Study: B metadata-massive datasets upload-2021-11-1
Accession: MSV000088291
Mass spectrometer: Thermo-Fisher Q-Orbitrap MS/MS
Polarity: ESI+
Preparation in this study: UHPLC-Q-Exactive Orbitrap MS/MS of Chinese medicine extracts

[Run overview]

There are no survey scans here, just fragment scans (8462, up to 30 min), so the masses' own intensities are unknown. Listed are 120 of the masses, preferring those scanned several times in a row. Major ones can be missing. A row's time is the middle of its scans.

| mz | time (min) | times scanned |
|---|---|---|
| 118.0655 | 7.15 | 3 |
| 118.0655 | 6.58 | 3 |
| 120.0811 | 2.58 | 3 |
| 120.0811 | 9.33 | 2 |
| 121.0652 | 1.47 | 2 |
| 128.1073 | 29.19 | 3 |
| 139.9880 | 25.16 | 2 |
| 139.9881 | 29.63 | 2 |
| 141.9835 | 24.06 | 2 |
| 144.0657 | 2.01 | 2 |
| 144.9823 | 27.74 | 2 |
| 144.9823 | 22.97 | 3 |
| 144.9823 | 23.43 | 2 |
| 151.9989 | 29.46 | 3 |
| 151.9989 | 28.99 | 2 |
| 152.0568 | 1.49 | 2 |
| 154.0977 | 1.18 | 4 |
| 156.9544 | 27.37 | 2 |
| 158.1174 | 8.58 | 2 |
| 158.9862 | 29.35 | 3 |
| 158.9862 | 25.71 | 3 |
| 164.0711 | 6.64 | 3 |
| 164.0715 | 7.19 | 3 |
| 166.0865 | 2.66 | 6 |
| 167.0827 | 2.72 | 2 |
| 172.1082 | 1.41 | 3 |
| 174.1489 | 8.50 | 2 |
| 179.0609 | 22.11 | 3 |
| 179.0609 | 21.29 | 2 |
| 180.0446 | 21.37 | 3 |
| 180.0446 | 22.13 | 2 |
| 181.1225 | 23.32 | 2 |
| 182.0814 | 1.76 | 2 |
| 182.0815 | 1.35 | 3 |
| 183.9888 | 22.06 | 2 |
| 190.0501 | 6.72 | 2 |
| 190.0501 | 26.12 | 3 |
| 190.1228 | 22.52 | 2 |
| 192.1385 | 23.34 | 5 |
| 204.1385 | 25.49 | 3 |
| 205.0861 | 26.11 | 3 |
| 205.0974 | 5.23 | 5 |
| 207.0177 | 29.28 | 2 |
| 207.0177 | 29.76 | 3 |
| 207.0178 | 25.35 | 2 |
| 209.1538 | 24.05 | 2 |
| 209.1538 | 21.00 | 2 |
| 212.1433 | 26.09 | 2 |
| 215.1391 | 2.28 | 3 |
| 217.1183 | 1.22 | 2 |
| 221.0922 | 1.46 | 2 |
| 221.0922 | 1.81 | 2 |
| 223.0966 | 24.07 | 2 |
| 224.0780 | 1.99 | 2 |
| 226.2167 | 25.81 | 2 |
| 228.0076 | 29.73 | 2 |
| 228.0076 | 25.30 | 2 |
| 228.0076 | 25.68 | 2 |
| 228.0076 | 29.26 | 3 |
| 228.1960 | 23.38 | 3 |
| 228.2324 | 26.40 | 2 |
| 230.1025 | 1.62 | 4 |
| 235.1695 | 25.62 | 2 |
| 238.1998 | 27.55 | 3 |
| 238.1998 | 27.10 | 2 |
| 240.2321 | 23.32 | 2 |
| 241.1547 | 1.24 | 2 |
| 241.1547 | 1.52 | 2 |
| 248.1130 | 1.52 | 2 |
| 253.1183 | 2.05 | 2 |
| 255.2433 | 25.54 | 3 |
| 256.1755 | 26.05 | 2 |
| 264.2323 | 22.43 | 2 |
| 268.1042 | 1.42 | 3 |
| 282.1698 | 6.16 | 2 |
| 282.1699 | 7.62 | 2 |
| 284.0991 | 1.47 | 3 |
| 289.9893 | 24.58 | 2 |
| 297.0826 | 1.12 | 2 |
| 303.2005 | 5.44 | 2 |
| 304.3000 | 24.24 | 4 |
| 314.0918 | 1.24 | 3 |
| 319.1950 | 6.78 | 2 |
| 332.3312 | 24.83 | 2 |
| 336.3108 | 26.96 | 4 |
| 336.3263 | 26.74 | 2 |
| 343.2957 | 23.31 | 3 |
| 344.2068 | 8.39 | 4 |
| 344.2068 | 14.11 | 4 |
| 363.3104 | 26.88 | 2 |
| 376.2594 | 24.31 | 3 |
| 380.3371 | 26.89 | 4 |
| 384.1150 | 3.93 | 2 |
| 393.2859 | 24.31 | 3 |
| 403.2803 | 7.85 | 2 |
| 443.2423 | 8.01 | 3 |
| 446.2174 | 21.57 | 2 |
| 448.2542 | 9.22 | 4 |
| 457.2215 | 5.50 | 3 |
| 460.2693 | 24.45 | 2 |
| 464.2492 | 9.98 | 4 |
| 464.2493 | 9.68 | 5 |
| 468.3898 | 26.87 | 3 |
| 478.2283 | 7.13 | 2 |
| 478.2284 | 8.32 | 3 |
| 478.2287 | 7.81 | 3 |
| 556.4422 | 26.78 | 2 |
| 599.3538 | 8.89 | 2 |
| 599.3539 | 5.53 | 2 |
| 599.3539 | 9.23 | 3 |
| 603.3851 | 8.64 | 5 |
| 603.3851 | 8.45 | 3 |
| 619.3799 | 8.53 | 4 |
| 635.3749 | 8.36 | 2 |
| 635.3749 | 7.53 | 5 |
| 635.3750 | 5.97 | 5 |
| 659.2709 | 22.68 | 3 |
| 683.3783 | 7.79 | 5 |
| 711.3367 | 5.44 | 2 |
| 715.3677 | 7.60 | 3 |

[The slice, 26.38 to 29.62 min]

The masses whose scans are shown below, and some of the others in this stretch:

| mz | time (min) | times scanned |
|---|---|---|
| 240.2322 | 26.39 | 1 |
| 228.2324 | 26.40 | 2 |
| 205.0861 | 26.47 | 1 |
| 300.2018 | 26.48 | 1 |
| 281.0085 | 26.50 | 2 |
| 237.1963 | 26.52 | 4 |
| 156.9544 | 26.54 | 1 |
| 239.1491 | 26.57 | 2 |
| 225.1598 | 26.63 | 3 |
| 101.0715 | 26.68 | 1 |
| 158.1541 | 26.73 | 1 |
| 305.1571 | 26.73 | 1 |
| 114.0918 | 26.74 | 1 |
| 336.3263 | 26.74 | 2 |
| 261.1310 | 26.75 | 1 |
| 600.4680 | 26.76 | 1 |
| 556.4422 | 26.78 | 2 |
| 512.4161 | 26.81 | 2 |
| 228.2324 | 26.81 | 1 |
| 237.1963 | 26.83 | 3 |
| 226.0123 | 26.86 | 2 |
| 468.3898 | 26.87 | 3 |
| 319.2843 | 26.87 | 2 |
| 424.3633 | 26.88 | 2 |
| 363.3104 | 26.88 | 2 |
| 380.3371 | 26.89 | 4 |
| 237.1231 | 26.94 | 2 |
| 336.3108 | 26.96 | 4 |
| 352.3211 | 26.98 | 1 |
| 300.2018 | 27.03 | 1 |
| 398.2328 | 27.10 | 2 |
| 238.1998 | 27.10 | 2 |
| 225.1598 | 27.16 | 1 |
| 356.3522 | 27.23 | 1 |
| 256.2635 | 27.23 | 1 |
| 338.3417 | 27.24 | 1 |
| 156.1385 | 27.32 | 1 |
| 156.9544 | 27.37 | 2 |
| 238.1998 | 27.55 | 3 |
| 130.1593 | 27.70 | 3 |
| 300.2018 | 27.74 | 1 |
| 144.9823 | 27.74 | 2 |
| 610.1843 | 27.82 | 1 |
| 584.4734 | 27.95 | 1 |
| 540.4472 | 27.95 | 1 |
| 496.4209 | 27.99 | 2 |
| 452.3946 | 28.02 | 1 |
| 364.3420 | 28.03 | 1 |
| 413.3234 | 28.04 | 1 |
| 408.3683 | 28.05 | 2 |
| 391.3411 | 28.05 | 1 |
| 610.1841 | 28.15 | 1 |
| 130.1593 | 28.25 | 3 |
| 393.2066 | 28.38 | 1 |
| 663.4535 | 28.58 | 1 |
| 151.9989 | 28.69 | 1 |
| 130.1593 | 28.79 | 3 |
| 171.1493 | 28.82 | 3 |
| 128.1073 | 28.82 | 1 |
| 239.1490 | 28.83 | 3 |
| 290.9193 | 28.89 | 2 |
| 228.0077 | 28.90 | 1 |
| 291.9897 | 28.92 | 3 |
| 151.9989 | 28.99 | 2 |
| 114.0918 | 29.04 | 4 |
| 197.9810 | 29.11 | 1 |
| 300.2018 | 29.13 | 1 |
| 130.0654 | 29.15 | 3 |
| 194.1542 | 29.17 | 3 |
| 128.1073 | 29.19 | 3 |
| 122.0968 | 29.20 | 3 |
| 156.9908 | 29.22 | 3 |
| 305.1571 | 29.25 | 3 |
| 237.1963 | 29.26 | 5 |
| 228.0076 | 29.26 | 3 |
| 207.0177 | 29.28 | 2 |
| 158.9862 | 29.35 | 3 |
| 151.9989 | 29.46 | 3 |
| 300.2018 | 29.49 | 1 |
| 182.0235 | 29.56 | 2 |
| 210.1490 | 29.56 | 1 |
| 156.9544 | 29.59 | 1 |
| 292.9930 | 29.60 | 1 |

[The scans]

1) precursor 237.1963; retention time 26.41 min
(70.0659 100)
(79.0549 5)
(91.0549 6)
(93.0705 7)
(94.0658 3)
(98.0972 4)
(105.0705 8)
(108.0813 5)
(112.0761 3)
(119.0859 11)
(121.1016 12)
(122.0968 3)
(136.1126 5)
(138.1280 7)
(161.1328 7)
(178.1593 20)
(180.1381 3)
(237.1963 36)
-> Ion C14H25N2O+, likely [M+H]+ of C14H24N2O; structure open.
Peak formulas, by exact mass:
237.1963 precursor
178.1593 C12H20N+
161.1328 C12H17+
138.1280 C9H16N+
136.1126 C9H14N+
121.1016 C9H13+
119.0859 C9H11+
108.0813 C7H10N+
105.0705 C8H9+
93.0705 C7H9+
91.0549 C7H7+
79.0549 C6H7+
70.0659 C4H8N+

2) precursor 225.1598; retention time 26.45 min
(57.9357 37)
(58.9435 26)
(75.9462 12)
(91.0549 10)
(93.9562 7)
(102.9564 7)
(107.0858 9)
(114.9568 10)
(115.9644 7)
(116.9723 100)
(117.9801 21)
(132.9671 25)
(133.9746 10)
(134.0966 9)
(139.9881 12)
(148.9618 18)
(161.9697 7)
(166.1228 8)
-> Small ions: 166.1228 C10H16NO+, 134.0966 C9H12N+, 107.0858 C8H11+, 91.0549 C7H7+.

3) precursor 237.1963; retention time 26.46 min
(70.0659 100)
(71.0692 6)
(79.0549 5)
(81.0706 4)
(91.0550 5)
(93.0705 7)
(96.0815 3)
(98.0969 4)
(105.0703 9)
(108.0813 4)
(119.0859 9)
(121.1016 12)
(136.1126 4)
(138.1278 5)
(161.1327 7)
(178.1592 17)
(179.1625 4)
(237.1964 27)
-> Ion C14H25N2O+, likely [M+H]+ of C14H24N2O; structure open.
Peak formulas, by exact mass:
237.1964 precursor
178.1592 C12H20N+
161.1327 C12H17+
138.1278 C9H16N+
121.1016 C9H13+
119.0859 C9H11+
108.0813 C7H10N+
105.0703 C8H9+
93.0705 C7H9+
91.0550 C7H7+
79.0549 C6H7+
70.0659 C4H8N+

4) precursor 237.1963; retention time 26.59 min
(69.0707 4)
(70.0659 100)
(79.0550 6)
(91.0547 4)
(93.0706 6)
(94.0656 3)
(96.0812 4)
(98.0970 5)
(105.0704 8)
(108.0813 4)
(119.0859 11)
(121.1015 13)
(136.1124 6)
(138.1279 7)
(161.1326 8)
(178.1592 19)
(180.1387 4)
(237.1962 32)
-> Ion C14H25N2O+, likely [M+H]+ of C14H24N2O; structure open.
Peak formulas, by exact mass:
237.1962 precursor
180.1387 C11H18NO+
178.1592 C12H20N+
161.1326 C12H17+
138.1279 C9H16N+
136.1124 C9H14N+
121.1015 C9H13+
119.0859 C9H11+
105.0704 C8H9+
98.0970 C6H12N+
93.0706 C7H9+
91.0547 C7H7+
79.0550 C6H7+
70.0659 C4H8N+
69.0707 C5H9+

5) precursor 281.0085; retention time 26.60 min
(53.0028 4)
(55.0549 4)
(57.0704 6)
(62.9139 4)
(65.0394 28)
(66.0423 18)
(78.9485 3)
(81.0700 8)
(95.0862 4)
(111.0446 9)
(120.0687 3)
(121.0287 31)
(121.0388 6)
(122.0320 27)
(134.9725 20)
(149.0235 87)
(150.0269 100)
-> Small ions: 57.0704 C4H9+.

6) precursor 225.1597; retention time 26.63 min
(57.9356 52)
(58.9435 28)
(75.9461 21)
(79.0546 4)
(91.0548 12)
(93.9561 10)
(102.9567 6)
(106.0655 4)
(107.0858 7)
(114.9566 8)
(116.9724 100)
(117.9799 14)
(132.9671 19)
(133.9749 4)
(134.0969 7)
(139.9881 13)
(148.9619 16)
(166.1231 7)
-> Small ions: 166.1231 C10H16NO+, 134.0969 C9H12N+, 107.0858 C8H11+, 91.0548 C7H7+.

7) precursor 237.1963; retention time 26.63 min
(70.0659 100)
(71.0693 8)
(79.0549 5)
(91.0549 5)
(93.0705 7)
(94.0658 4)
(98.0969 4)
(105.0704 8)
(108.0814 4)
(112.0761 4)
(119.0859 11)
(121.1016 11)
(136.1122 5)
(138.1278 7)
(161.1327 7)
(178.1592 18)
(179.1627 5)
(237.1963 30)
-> Ion C14H25N2O+, likely [M+H]+ of C14H24N2O; structure open.
Peak formulas, by exact mass:
237.1963 precursor
178.1592 C12H20N+
161.1327 C12H17+
138.1278 C9H16N+
136.1122 C9H14N+
121.1016 C9H13+
119.0859 C9H11+
108.0814 C7H10N+
105.0704 C8H9+
98.0969 C6H12N+
93.0705 C7H9+
91.0549 C7H7+
79.0549 C6H7+
70.0659 C4H8N+

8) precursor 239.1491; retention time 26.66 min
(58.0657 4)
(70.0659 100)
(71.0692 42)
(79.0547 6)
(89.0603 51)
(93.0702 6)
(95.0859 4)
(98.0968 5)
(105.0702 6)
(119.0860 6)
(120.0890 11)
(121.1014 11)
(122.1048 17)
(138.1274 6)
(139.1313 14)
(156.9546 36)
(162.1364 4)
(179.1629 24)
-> Small ions: 89.0603 C4H9O2+.

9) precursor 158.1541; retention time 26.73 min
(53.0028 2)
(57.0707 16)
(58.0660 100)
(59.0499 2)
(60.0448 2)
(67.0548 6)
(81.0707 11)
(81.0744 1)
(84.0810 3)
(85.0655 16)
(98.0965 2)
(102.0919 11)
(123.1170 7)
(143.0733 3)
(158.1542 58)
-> [M+H]+ of C9H19NO, probably 2,2,6,6-Tetramethyl-4-piperidinol, CC1(C)CC(O)CC(C)(C)N1.
Possible structures for C9H19NO [M+H]+ (probability):
2,2,6,6-Tetramethyl-4-piperidinol, CC1(C)CC(O)CC(C)(C)N1 (0.76)
other (0.24)
Peak formulas, by exact mass:
158.1542 precursor
123.1170 C9H15+
102.0919 C5H12NO+
85.0655 C5H9O+
81.0707 C6H9+
67.0548 C5H7+
58.0660 C3H8N+
57.0707 C4H9+

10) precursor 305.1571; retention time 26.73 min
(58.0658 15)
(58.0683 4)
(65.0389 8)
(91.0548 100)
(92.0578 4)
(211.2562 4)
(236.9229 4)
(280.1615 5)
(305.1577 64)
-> [M+Na]+ of C12H26O7, probably Hexaethylene glycol, OCCOCCOCCOCCOCCOCCO. Likely class: Organooxygen compounds. Another ion of the same compound would help confirm this.
Peak formulas, by exact mass:
305.1577 precursor
91.0548 C7H7+
65.0389 C5H5+

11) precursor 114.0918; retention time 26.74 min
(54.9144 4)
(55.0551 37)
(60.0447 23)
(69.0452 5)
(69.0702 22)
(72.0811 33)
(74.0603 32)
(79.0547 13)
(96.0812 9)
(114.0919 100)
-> Tentatively Caprolactam, OC1=NCCCCC1 (C6H11NO, [M+H]+).
Possible structures (probability):
Caprolactam, OC1=NCCCCC1 as [M+H]+ (0.50)
beta-Homovaline, CC(C)C(N)CC(=O)O as [M+H-H2O]+ (0.05)
other (0.45)
Peak formulas, by exact mass:
114.0919 precursor
96.0812 C6H10N+
79.0547 C6H7+
74.0603 C3H8NO+
72.0811 C4H10N+
69.0702 C5H9+
60.0447 C2H6NO+
55.0551 C4H7+

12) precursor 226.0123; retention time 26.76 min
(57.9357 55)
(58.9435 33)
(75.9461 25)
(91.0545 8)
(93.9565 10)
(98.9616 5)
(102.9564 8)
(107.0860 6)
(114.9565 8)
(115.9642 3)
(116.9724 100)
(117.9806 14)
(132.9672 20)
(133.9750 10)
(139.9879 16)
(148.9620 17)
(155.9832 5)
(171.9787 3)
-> Reads as inorganic or metal-containing ion.

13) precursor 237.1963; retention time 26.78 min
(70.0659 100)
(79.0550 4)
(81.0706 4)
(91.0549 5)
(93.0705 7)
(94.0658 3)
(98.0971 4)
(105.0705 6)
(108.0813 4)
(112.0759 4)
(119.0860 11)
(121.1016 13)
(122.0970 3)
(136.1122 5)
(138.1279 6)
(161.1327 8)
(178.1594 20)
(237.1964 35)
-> Ion C14H25N2O+, likely [M+H]+ of C14H24N2O; structure open.
Peak formulas, by exact mass:
237.1964 precursor
178.1594 C12H20N+
161.1327 C12H17+
138.1279 C9H16N+
136.1122 C9H14N+
121.1016 C9H13+
119.0860 C9H11+
112.0759 C6H10NO+
108.0813 C7H10N+
105.0705 C8H9+
93.0705 C7H9+
91.0549 C7H7+
79.0550 C6H7+
70.0659 C4H8N+

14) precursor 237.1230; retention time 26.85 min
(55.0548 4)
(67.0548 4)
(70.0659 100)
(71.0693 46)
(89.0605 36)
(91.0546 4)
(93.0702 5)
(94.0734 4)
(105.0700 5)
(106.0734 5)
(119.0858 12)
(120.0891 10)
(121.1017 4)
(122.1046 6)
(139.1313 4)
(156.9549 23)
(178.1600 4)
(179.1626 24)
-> Small ions: 119.0858 C9H11+, 105.0700 C8H9+, 93.0702 C7H9+.

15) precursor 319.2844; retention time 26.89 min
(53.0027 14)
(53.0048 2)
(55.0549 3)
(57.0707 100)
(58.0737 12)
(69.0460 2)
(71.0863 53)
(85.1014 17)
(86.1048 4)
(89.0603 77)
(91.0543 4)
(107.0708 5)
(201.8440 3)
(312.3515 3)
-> [M+H]+ of C18H38O4; probably Triethylene Glycol Monododecyl Ether, CCCCCCCCCCCCOCCOCCOCCO or a near isomer. Likely class: Organooxygen compounds.
Peak formulas, by exact mass:
107.0708 C4H11O3+
85.1014 C6H13+
71.0863 C5H11+
57.0707 C4H9+
53.0027 C3HO+

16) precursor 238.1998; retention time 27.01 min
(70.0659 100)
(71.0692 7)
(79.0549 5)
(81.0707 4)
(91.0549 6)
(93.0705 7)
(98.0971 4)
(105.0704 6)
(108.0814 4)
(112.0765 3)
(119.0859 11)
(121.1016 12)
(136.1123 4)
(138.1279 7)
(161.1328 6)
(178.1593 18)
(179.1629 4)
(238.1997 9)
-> Ion formula probably C14H25N2O+. The selected precursor is its M+1 isotope peak.

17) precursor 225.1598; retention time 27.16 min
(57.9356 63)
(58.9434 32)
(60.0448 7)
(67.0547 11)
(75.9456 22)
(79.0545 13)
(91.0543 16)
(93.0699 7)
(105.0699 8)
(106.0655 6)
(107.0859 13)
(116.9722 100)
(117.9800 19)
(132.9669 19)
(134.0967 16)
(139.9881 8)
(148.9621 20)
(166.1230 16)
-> Losses from the precursor: C3H9NO2 to 134.0967. Small ions: 166.1230 C10H16NO+, 134.0967 C9H12N+, 107.0859 C8H11+, 106.0655 C7H8N+, 105.0699 C8H9+, 93.0699 C7H9+, 91.0543 C7H7+, 79.0545 C6H7+, 67.0547 C5H7+, 60.0448 C2H6NO+.

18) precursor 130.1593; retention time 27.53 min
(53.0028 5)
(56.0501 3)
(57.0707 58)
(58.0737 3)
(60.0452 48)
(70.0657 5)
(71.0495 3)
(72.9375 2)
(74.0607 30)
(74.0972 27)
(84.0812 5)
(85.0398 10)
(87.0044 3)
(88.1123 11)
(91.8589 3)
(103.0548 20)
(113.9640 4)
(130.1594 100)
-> Ion formula C8H20N+; adduct and structure open.

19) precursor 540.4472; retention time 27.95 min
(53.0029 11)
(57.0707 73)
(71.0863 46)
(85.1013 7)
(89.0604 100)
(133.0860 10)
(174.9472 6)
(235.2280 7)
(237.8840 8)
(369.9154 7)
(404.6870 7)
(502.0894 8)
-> [M+NH4]+ of C28H58O8; a weak lead is CCCCCCCCCCCCCCOCCOCCOCCOCCOCCOCCOCCO or something close to it.
Peak formulas, by exact mass:
85.1013 C6H13+
71.0863 C5H11+
57.0707 C4H9+
53.0029 C3HO+

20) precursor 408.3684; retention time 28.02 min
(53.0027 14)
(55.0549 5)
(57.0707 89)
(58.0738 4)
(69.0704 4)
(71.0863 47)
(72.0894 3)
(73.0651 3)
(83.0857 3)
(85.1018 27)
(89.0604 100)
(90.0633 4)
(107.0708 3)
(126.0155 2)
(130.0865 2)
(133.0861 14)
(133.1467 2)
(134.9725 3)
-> [M+NH4]+ of C22H46O5; a weak lead is 2-[2-[2-(2-tetradecoxyethoxy)ethoxy]ethoxy]ethanol, CCCCCCCCCCCCCCOCCOCCOCCOCCO or something close to it. Likely class: Organooxygen compounds.
Peak formulas, by exact mass:
85.1018 C6H13+
71.0863 C5H11+
57.0707 C4H9+
55.0549 C4H7+
53.0027 C3HO+

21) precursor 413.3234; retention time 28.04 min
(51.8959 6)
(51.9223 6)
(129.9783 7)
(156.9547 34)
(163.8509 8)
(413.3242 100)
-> Comes out with scan 20, and the two masses fit one molecule, C22H46O5, as [M+NH4]+ there and [M+Na]+ here. The ion is then C22H46NaO5+.

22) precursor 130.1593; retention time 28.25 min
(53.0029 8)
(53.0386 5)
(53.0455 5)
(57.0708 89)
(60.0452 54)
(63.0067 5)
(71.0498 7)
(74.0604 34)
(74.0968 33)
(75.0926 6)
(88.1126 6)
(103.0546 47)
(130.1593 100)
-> Ion formula C8H20N+; adduct and structure open.

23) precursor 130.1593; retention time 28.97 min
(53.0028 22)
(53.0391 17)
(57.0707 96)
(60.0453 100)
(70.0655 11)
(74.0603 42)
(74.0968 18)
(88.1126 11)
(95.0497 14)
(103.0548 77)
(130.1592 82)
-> Ion formula C8H20N+; adduct and structure open.

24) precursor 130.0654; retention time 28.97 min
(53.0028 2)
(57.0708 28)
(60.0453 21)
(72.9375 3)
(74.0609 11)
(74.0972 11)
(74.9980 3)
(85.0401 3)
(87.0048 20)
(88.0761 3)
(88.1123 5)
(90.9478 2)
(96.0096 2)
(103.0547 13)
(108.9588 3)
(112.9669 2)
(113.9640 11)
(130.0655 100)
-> Ion formula probably C9H8N+. The call may need more than this one scan.

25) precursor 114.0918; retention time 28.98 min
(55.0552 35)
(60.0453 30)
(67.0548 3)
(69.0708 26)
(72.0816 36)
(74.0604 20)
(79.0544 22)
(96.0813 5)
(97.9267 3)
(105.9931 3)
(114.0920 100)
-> Tentatively Caprolactam, OC1=NCCCCC1 (C6H11NO, [M+H]+).
Possible structures (probability):
Caprolactam, OC1=NCCCCC1 as [M+H]+ (0.50)
beta-Homovaline, CC(C)C(N)CC(=O)O as [M+H-H2O]+ (0.05)
other (0.45)
Peak formulas, by exact mass:
114.0920 precursor
96.0813 C6H10N+
79.0544 C6H7+
74.0604 C3H8NO+
72.0816 C4H10N+
69.0708 C5H9+
67.0548 C5H7+
60.0453 C2H6NO+
55.0552 C4H7+

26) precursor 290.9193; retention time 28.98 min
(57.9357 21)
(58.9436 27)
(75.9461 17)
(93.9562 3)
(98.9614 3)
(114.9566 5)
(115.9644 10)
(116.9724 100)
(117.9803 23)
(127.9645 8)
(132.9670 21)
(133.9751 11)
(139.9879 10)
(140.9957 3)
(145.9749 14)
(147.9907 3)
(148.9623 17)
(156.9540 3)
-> Reads as inorganic or metal-containing ion.

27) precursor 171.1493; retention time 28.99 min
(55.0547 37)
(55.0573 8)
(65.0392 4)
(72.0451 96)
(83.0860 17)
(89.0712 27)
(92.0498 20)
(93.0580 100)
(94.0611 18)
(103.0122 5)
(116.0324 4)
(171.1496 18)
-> Ion C9H19N2O+, likely [M+H]+ of C9H18N2O; structure open.
Possible structures for C9H18N2O [M+H]+ (probability):
3-Cyclohexyl-1,1-dimethylurea, CN(C)C(=O)NC1CCCCC1 (0.35)
other (0.65)
Peak formulas, by exact mass:
171.1496 precursor
93.0580 C6H7N+•
92.0498 C6H6N+
89.0712 C3H9N2O+
83.0860 C6H11+
72.0451 C3H6NO+
65.0392 C5H5+
55.0547 C4H7+

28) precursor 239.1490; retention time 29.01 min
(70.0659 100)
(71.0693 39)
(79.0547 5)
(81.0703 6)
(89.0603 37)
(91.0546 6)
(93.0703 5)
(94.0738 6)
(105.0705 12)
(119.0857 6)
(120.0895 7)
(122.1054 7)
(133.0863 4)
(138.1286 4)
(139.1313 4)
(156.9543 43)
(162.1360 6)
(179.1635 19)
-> Small ions: 89.0603 C4H9O2+.

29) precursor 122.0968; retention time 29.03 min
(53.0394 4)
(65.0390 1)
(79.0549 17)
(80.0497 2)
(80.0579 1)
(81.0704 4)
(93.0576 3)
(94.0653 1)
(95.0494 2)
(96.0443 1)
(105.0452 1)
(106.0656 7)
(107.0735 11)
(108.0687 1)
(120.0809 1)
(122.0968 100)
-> Ion C8H12N+, likely [M+H]+ of C8H11N; structure open. This scan alone may not settle the call.
Possible structures for C8H11N [M+H]+ (probability):
2,4,6-Trimethylpyridine, Cc1cc(C)nc(C)c1 (0.41)
2,3,6-trimethylpyridine, Cc1ccc(C)c(C)n1 (0.05)
other (0.54)
Peak formulas, by exact mass:
122.0968 precursor
107.0735 C7H9N+•
106.0656 C7H8N+
94.0653 C6H8N+
93.0576 C6H7N+•
81.0704 C6H9+
80.0497 C5H6N+
79.0549 C6H7+
53.0394 C4H5+

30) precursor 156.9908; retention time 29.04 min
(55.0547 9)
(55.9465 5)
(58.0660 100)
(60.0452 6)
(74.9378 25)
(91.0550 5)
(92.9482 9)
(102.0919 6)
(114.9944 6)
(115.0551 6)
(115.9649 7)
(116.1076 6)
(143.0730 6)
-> No confident match or formula.

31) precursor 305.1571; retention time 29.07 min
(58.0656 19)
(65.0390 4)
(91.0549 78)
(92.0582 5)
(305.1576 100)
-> [M+Na]+ of C12H26O7, probably Hexaethylene glycol, OCCOCCOCCOCCOCCOCCO. Likely class: Organooxygen compounds. Another ion of the same compound would help confirm this.
Peak formulas, by exact mass:
305.1576 precursor
91.0549 C7H7+
65.0390 C5H5+

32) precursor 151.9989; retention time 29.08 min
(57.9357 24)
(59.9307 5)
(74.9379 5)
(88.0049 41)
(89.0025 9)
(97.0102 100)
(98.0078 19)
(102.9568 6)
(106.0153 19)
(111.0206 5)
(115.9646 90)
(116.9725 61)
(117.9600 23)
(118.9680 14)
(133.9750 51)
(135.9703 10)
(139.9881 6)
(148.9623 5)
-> Reads as inorganic or metal-containing ion.

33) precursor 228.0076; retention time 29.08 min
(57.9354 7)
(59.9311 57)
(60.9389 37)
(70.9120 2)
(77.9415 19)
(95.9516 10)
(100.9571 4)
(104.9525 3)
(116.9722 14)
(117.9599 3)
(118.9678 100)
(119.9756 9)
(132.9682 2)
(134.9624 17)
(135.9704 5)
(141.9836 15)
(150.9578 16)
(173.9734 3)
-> Reads as inorganic or metal-containing ion.

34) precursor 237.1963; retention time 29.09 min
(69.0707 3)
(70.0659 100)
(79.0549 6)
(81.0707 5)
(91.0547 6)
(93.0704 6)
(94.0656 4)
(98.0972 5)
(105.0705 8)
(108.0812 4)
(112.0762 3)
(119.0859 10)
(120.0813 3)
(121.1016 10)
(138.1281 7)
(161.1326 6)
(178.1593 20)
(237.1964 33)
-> Ion C14H25N2O+, likely [M+H]+ of C14H24N2O; structure open.
Peak formulas, by exact mass:
237.1964 precursor
178.1593 C12H20N+
161.1326 C12H17+
138.1281 C9H16N+
121.1016 C9H13+
119.0859 C9H11+
108.0812 C7H10N+
105.0705 C8H9+
98.0972 C6H12N+
93.0704 C7H9+
91.0547 C7H7+
81.0707 C6H9+
79.0549 C6H7+
70.0659 C4H8N+

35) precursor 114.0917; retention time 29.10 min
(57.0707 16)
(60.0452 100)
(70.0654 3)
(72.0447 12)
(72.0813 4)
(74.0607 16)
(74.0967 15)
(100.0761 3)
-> Ion C6H12NO+, likely [M+H]+ of C6H11NO; structure open.
Peak formulas, by exact mass:
74.0607 C3H8NO+
72.0447 C3H6NO+
60.0452 C2H6NO+
57.0707 C4H9+

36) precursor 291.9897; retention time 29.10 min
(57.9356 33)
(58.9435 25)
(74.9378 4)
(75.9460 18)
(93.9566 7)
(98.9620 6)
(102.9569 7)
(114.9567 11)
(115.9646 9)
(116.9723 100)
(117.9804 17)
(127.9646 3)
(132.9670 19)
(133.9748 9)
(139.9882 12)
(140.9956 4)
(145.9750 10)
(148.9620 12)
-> Reads as inorganic or metal-containing ion.

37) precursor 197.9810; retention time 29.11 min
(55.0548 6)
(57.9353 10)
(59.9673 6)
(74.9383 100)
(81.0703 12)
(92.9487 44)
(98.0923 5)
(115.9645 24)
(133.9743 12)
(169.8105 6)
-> Reads as inorganic or metal-containing ion.

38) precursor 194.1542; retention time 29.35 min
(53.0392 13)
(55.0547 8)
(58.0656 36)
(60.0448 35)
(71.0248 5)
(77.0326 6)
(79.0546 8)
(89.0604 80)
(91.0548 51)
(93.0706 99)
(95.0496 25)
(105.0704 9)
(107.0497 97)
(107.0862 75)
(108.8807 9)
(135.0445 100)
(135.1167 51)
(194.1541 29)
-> Ion formula C12H20NO+; adduct and structure open.
Peak formulas, by exact mass:
194.1541 precursor
135.1167 C10H15+
107.0862 C8H11+
107.0497 C7H7O+
105.0704 C8H9+
95.0496 C6H7O+
93.0706 C7H9+
91.0548 C7H7+
79.0546 C6H7+
60.0448 C2H6NO+
58.0656 C3H8N+
55.0547 C4H7+
53.0392 C4H5+

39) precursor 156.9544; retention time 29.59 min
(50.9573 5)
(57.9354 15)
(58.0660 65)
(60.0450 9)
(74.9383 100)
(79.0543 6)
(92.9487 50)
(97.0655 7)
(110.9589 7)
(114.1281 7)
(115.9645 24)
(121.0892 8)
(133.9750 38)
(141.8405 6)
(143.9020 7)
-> Reads as inorganic or metal-containing ion.

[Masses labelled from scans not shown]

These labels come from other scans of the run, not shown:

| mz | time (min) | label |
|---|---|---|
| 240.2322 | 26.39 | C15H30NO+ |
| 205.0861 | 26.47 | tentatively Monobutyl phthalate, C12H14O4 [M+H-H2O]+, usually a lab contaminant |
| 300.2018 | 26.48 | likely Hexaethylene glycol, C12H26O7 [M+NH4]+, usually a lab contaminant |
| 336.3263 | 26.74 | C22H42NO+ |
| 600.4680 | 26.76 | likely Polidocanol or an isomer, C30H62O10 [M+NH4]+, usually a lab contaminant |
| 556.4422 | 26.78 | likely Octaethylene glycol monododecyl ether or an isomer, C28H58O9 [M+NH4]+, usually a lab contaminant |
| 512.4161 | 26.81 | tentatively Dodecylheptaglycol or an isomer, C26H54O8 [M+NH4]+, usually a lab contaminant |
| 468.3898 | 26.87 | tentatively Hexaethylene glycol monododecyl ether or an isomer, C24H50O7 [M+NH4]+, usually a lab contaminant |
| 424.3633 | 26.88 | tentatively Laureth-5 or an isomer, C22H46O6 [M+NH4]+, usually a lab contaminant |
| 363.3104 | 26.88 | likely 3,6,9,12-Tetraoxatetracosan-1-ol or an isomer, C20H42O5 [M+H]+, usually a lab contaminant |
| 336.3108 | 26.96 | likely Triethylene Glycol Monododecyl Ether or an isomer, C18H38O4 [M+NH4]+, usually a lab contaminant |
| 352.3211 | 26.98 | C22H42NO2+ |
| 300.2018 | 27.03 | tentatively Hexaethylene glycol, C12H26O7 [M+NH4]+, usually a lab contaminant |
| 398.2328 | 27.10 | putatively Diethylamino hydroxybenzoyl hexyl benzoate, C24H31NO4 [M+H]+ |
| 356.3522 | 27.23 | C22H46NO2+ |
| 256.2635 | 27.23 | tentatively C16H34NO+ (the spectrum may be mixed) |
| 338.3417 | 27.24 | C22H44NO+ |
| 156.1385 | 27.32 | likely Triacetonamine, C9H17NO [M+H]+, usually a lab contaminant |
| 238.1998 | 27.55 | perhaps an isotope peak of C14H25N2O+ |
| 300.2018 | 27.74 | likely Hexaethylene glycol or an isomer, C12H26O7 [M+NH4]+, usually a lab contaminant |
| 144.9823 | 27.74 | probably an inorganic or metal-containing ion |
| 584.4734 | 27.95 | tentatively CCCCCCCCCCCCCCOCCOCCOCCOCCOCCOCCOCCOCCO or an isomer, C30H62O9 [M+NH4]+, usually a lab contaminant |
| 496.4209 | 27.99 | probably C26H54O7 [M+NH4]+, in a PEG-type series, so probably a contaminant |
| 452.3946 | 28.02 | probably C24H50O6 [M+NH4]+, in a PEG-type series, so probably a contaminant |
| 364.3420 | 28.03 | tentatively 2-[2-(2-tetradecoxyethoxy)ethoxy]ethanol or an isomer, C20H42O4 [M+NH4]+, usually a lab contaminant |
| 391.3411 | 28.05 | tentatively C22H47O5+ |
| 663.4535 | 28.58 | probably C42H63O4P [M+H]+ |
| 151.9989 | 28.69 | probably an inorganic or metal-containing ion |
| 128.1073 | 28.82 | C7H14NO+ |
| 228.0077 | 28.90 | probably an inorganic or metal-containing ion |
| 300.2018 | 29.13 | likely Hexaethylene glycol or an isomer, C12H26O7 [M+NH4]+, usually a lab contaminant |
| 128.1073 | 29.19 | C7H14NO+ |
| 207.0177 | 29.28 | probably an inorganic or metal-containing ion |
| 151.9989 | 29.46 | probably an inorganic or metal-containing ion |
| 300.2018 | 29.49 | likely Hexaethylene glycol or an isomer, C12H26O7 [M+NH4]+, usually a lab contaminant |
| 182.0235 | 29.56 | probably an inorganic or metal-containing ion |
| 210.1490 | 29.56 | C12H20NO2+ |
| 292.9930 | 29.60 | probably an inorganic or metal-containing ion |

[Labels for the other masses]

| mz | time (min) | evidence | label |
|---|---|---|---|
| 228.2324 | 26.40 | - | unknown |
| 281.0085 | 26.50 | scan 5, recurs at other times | unknown (perhaps background, or a peak's tail) |
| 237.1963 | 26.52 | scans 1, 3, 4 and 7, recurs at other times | probably C14H24N2O [M+H]+ (perhaps background, or a peak's tail) |
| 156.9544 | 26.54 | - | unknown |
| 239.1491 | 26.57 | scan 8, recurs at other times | unknown (perhaps background, or a peak's tail) |
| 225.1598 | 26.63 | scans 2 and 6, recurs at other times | unknown (perhaps background, or a peak's tail) |
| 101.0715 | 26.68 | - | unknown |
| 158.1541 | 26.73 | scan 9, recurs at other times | likely 2,2,6,6-Tetramethyl-4-piperidinol, C9H19NO [M+H]+, usually a lab contaminant (perhaps background, or a peak's tail) |
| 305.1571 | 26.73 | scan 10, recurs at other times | likely Hexaethylene glycol, C12H26O7 [M+Na]+, usually a lab contaminant (perhaps background, or a peak's tail) |
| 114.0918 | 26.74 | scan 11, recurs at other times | tentatively Caprolactam, C6H11NO [M+H]+, usually a lab contaminant (perhaps background, or a peak's tail) |
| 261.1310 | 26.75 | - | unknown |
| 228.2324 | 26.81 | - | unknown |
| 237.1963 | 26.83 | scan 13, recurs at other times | probably C14H24N2O [M+H]+ (perhaps background, or a peak's tail) |
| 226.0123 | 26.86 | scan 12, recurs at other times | probably an inorganic or metal-containing ion (perhaps background, or a peak's tail) |
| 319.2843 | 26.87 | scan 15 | likely Triethylene Glycol Monododecyl Ether or an isomer, C18H38O4 [M+H]+, usually a lab contaminant |
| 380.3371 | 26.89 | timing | probably [M+NH4]+ of the molecule that gives 363.3104 (likely 3,6,9,12-Tetraoxatetracosan-1-ol or an isomer), usually a lab contaminant |
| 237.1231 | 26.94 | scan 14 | unknown |
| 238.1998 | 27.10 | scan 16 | perhaps an isotope peak of C14H25N2O+ |
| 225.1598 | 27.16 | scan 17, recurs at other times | unknown (perhaps background, or a peak's tail) |
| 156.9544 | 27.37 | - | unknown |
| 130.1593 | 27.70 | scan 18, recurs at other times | probably C8H20N+ (perhaps background, or a peak's tail) |
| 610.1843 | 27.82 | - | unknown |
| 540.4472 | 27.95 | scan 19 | tentatively CCCCCCCCCCCCCCOCCOCCOCCOCCOCCOCCOCCO or an isomer, C28H58O8 [M+NH4]+, usually a lab contaminant |
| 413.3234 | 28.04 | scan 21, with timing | probably [M+Na]+ of the molecule that gives 408.3683 (C22H46O5), usually a lab contaminant |
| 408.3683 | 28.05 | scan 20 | tentatively 2-[2-[2-(2-tetradecoxyethoxy)ethoxy]ethoxy]ethanol or an isomer, C22H46O5 [M+NH4]+, usually a lab contaminant |
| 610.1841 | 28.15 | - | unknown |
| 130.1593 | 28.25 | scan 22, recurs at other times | probably C8H20N+ (perhaps background, or a peak's tail) |
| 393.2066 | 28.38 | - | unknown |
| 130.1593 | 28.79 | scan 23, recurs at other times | probably C8H20N+ (perhaps background, or a peak's tail) |
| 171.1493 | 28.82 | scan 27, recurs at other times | probably C9H18N2O [M+H]+ (perhaps background, or a peak's tail) |
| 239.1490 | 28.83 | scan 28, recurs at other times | unknown (perhaps background, or a peak's tail) |
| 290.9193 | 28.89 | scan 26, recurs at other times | probably an inorganic or metal-containing ion (perhaps background, or a peak's tail) |
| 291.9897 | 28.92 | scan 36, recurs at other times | probably an inorganic or metal-containing ion (perhaps background, or a peak's tail) |
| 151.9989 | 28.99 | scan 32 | probably an inorganic or metal-containing ion |
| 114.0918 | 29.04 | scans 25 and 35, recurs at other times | tentatively Caprolactam, C6H11NO [M+H]+, usually a lab contaminant (perhaps background, or a peak's tail) |
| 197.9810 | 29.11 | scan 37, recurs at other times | probably an inorganic or metal-containing ion (perhaps background, or a peak's tail) |
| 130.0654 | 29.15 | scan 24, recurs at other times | tentatively C9H8N+ (perhaps background, or a peak's tail) |
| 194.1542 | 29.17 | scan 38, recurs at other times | C12H20NO+ (perhaps background, or a peak's tail) |
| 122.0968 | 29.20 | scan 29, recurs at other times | probably C8H11N [M+H]+ (perhaps background, or a peak's tail) |
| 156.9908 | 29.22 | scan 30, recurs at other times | unknown (perhaps background, or a peak's tail) |
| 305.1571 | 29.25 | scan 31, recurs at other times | likely Hexaethylene glycol, C12H26O7 [M+Na]+, usually a lab contaminant (perhaps background, or a peak's tail) |
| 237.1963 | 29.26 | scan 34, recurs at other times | probably C14H24N2O [M+H]+ (perhaps background, or a peak's tail) |
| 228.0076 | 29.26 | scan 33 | probably an inorganic or metal-containing ion |
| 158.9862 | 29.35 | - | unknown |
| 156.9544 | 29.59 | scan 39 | probably an inorganic or metal-containing ion |

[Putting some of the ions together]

- At 26.88 min, 2 masses probably come from one molecule, likely 3,6,9,12-Tetraoxatetracosan-1-ol or an isomer (C20H42O5), usually a lab contaminant: 363.3104 [M+H]+ and 380.3371 [M+NH4]+.
- At 28.05 min, 2 masses probably come from one molecule, tentatively 2-[2-[2-(2-tetradecoxyethoxy)ethoxy]ethoxy]ethanol or an isomer (C22H46O5), usually a lab contaminant: 408.3683 [M+NH4]+ and 413.3234 [M+Na]+.